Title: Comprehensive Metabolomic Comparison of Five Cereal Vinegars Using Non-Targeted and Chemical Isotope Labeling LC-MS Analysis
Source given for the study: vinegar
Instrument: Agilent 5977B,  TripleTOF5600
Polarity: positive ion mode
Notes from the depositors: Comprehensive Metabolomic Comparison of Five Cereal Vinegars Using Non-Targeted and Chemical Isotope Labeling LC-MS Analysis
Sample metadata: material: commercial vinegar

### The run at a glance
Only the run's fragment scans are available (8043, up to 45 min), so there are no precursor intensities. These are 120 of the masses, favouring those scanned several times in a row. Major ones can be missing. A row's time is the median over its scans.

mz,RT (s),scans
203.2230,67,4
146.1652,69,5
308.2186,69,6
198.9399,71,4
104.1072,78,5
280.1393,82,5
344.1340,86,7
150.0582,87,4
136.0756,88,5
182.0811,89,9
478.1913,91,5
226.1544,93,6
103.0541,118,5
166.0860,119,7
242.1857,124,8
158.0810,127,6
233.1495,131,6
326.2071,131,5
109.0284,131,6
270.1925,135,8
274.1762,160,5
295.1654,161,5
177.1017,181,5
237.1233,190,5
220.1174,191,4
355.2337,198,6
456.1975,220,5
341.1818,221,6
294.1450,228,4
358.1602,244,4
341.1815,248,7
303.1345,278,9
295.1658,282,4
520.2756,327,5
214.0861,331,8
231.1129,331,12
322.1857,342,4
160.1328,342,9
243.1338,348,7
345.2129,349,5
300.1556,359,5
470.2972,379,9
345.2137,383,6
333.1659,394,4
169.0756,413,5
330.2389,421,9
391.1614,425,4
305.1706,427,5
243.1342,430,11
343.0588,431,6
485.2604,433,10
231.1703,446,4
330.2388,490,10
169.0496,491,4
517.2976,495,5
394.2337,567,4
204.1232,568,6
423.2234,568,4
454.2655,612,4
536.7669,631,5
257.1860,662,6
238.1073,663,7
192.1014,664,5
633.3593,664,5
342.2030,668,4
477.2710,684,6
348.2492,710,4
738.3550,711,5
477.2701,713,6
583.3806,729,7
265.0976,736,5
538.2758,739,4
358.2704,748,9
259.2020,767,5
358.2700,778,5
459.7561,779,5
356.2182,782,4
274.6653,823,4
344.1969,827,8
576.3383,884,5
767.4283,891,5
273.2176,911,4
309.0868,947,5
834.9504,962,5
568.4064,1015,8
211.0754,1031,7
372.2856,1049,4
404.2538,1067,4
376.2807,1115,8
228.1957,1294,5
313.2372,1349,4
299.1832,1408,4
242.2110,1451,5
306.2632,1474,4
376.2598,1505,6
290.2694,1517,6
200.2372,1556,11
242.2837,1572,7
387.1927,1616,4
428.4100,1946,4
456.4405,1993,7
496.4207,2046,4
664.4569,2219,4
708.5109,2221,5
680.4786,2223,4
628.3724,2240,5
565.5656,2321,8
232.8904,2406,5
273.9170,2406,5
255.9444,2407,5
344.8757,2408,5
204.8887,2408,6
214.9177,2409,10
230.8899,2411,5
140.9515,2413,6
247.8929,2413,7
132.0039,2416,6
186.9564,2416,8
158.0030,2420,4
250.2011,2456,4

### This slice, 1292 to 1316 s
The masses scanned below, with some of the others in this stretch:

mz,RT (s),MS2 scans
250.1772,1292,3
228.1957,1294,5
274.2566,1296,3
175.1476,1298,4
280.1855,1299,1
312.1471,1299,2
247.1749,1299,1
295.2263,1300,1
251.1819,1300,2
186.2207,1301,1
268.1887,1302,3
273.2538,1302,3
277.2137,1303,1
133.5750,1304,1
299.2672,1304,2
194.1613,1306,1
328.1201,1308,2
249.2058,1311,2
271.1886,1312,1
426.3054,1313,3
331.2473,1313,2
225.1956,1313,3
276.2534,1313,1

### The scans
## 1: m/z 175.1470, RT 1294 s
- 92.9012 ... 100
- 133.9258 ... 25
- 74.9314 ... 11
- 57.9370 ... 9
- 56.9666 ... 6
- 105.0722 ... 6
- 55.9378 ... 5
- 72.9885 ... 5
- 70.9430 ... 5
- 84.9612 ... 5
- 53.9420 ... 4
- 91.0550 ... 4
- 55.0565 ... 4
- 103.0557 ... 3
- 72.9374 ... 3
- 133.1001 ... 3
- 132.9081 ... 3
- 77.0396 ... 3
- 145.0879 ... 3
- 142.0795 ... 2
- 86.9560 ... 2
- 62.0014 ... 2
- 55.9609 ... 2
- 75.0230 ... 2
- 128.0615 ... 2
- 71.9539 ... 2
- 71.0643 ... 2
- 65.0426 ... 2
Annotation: Ion formula probably C13H19+. This spectrum alone may not be enough to confirm it. Some main peaks are unassigned, so the spectrum may be mixed.

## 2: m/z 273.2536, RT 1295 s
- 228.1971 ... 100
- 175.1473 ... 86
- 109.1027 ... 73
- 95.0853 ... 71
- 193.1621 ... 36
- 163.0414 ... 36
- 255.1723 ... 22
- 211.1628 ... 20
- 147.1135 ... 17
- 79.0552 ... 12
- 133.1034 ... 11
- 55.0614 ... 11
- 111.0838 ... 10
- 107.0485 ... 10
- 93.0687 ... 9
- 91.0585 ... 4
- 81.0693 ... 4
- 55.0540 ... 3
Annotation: Neutral losses: C2H7N to 228.1971. Low-mass fragments fit 95.0853 C7H11+.

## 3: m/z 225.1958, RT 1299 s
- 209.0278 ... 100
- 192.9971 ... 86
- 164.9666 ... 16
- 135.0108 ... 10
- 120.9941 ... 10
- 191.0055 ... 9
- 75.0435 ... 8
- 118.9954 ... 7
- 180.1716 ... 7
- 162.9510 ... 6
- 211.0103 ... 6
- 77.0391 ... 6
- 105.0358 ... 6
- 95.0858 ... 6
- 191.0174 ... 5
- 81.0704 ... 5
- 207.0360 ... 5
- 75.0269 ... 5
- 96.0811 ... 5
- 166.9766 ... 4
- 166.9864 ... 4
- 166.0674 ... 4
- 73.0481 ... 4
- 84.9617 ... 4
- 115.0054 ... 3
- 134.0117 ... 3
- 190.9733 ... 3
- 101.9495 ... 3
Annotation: Ion formula probably C13H25N2O+. This spectrum alone may not be enough to confirm it. Some main peaks are unassigned, so the spectrum may be mixed.

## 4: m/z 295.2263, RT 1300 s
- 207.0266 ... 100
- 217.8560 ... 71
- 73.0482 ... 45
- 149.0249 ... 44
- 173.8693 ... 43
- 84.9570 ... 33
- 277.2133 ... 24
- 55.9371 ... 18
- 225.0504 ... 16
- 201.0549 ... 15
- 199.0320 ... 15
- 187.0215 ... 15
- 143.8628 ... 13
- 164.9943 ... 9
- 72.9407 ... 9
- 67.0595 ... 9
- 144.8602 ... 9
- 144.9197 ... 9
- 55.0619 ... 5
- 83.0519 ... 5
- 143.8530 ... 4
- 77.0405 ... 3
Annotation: Composition C18H31O3+; not identified further. This scan alone may not settle the call. Some main peaks are unassigned, so the spectrum may be mixed.

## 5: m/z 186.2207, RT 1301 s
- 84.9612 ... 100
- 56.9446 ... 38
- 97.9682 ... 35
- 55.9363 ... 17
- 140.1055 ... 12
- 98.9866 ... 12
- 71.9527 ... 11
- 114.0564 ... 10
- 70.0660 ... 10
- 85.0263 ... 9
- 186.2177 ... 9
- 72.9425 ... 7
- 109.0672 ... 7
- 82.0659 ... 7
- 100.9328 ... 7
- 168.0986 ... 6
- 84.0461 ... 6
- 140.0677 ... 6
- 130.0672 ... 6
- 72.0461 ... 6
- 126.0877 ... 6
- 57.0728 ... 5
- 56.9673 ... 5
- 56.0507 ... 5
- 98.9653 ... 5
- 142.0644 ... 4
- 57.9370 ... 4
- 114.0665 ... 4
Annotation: Ion formula probably C12H28N+. This spectrum alone may not be enough to confirm it. Some main peaks are unassigned, so the spectrum may be mixed.

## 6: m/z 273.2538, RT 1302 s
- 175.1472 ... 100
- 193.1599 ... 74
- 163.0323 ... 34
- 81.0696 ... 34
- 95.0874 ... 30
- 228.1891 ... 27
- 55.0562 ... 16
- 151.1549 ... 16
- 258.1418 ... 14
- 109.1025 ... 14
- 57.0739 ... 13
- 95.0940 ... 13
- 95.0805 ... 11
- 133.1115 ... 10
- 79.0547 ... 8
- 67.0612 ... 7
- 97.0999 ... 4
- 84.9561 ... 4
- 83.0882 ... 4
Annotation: Low-mass fragments fit 81.0696 C6H9+.

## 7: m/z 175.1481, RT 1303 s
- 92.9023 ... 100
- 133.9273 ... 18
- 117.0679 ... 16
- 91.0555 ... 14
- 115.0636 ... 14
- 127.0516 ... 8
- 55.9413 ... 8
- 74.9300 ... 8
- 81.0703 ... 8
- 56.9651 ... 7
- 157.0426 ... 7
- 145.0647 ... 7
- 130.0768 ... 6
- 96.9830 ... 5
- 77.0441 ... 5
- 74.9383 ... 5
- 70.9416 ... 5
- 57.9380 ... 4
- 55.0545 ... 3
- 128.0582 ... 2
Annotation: Ion formula probably C13H19+. May be an in-source fragment. Some main peaks are unassigned, so the spectrum may be mixed.

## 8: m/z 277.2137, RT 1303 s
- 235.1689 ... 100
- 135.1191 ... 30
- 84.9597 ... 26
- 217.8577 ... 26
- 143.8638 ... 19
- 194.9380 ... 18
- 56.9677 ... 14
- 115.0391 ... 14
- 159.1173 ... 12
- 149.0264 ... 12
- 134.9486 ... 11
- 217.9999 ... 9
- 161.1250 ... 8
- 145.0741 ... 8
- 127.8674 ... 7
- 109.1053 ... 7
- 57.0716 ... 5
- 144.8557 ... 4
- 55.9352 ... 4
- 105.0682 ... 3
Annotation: Unknown.

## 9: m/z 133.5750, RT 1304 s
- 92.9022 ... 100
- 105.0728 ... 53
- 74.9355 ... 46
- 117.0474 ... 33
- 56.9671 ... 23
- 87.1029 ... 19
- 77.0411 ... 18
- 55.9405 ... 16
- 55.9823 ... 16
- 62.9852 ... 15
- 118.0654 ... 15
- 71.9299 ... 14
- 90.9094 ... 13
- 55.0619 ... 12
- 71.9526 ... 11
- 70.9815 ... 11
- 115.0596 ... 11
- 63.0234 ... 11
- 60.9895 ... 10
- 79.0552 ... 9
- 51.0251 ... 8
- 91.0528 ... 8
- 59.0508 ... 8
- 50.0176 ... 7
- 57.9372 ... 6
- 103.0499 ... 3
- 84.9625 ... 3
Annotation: No annotation.

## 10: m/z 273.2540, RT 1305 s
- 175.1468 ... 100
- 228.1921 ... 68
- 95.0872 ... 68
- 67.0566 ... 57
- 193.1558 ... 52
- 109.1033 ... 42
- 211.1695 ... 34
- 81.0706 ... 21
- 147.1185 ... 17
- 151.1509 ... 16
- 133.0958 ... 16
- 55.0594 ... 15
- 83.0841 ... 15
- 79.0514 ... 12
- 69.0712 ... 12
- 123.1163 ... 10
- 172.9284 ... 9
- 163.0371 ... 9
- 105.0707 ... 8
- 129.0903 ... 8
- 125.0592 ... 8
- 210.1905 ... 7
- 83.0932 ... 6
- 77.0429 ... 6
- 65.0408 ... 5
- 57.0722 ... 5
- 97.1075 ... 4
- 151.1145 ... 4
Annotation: Low-mass fragments fit 123.1163 C9H15+.

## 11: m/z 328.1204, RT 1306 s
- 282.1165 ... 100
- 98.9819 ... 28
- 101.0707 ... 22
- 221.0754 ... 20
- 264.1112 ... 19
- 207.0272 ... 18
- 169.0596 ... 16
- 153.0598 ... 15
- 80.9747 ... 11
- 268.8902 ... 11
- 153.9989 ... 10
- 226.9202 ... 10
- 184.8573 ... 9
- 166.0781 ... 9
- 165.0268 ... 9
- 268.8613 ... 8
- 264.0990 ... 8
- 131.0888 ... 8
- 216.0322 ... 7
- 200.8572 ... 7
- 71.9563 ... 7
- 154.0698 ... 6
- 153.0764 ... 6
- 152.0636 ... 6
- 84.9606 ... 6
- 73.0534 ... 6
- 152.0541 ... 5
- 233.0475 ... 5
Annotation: Neutral losses: CH2O2 to 282.1165. Fragments: 282.1165 C14H20NO3S+, 216.0322 C8H10NO4S+, 131.0888 C7H15S+. Ion formula probably C15H22NO5S+.

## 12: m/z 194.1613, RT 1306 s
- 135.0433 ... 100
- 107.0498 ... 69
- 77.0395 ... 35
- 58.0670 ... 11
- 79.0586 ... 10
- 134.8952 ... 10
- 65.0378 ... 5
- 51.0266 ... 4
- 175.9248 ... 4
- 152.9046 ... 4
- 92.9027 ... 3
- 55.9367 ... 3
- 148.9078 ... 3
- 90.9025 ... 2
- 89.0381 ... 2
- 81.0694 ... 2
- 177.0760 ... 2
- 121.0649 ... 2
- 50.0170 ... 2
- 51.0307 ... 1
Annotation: No confident match or formula.

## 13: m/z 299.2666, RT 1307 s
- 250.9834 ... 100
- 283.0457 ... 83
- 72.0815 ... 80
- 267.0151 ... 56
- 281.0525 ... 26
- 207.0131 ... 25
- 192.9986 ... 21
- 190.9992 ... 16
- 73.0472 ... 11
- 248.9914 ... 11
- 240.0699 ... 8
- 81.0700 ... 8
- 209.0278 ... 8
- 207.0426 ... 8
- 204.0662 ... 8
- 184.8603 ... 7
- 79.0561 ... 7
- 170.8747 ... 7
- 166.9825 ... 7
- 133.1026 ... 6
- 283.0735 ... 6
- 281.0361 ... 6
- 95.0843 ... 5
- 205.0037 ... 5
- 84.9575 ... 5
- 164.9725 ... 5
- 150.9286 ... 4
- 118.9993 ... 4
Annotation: Low-mass fragments fit 81.0700 C6H9+, 72.0815 C4H10N+.

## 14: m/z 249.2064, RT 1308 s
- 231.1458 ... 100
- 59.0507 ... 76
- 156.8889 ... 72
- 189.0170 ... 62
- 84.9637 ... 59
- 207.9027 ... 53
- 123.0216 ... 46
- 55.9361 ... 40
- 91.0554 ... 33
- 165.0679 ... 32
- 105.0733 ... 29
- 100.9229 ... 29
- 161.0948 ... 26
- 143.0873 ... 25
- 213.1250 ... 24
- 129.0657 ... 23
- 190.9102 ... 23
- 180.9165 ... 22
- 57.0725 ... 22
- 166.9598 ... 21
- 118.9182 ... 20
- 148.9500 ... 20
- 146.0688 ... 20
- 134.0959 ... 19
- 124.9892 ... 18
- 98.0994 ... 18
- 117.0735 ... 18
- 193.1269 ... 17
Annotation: Low-mass fragments fit 134.0959 C9H12N+.

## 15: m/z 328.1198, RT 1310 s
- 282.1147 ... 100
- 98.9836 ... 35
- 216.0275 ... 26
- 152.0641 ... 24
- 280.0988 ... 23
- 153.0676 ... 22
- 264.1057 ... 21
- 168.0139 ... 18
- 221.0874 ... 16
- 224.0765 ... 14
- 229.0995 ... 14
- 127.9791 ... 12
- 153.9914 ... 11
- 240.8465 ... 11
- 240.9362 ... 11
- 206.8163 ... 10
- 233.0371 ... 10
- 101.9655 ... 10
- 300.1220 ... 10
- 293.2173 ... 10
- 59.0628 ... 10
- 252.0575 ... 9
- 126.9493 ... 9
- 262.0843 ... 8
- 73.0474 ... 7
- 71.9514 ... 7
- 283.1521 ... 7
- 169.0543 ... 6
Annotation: Neutral losses: CH2O2 to 282.1147, CH2O2 + H2O to 264.1057.

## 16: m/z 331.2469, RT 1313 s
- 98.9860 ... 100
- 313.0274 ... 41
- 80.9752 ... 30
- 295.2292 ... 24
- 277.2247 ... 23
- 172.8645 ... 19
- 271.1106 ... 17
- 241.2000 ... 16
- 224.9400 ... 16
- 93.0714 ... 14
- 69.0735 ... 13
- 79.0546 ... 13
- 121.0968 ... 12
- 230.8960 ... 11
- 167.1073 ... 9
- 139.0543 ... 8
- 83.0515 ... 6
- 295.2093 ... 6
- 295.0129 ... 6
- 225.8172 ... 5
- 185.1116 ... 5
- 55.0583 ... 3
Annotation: Ion formula probably C18H35O5+. This scan alone may not settle the call. Some main peaks are unassigned, so the spectrum may be mixed.

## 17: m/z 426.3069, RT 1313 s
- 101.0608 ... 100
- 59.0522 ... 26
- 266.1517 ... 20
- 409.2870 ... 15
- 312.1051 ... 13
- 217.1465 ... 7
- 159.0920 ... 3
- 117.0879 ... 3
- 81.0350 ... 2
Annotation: Ion C20H44NO8+, likely [M+NH4]+ of C20H40O8; structure open. This scan alone may not settle the call.
Structure candidates for C20H40O8 [M+NH4]+, most likely first:
- CC(=O)OCC(C)OCC(C)OCC(C)OCC(C)OCC(C)OCC(C)O (in silico) 8%
- CC(=O)OC(C)COC(C)COC(C)COC(C)COC(C)COC(C)CO (in silico) 3%
- none of these 89%

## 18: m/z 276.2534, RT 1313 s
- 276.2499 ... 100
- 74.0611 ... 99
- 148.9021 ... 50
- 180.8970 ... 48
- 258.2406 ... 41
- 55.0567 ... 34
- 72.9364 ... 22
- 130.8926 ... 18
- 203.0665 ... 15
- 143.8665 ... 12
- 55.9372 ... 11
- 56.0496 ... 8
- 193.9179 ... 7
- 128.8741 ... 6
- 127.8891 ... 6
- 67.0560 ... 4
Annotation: Low-mass fragments fit 74.0611 C3H8NO+, 56.0496 C3H6N+.

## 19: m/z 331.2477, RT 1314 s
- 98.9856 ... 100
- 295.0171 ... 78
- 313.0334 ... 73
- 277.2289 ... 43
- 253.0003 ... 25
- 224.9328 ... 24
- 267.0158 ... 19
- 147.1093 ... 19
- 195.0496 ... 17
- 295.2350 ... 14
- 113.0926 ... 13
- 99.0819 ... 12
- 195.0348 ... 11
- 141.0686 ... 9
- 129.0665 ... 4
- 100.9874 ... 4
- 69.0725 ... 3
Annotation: Ion formula probably C18H35O5+. This scan alone may not settle the call. Some main peaks are unassigned, so the spectrum may be mixed.

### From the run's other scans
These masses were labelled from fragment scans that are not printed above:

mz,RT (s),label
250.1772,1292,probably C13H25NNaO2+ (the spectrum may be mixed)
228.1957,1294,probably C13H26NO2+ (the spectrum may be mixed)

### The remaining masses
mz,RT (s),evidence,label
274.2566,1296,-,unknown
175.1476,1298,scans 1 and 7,tentatively C13H19+ (the spectrum may be mixed)
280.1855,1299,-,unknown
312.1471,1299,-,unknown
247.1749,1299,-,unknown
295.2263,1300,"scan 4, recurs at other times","probably C18H31O3+ (the spectrum may be mixed) (perhaps background, or a peak's tail)"
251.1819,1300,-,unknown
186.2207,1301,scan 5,tentatively C12H28N+ (the spectrum may be mixed)
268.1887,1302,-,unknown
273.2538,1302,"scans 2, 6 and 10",unknown
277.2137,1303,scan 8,unknown
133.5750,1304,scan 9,unknown
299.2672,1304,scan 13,unknown
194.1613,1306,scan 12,unknown
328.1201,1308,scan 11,tentatively C15H22NO5S+
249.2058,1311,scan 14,unknown
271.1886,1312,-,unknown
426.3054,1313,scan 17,probably C20H40O8 [M+NH4]+
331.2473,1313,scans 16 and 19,tentatively C18H35O5+ (the spectrum may be mixed)
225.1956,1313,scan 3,tentatively C13H25N2O+ (the spectrum may be mixed)
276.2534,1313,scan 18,unknown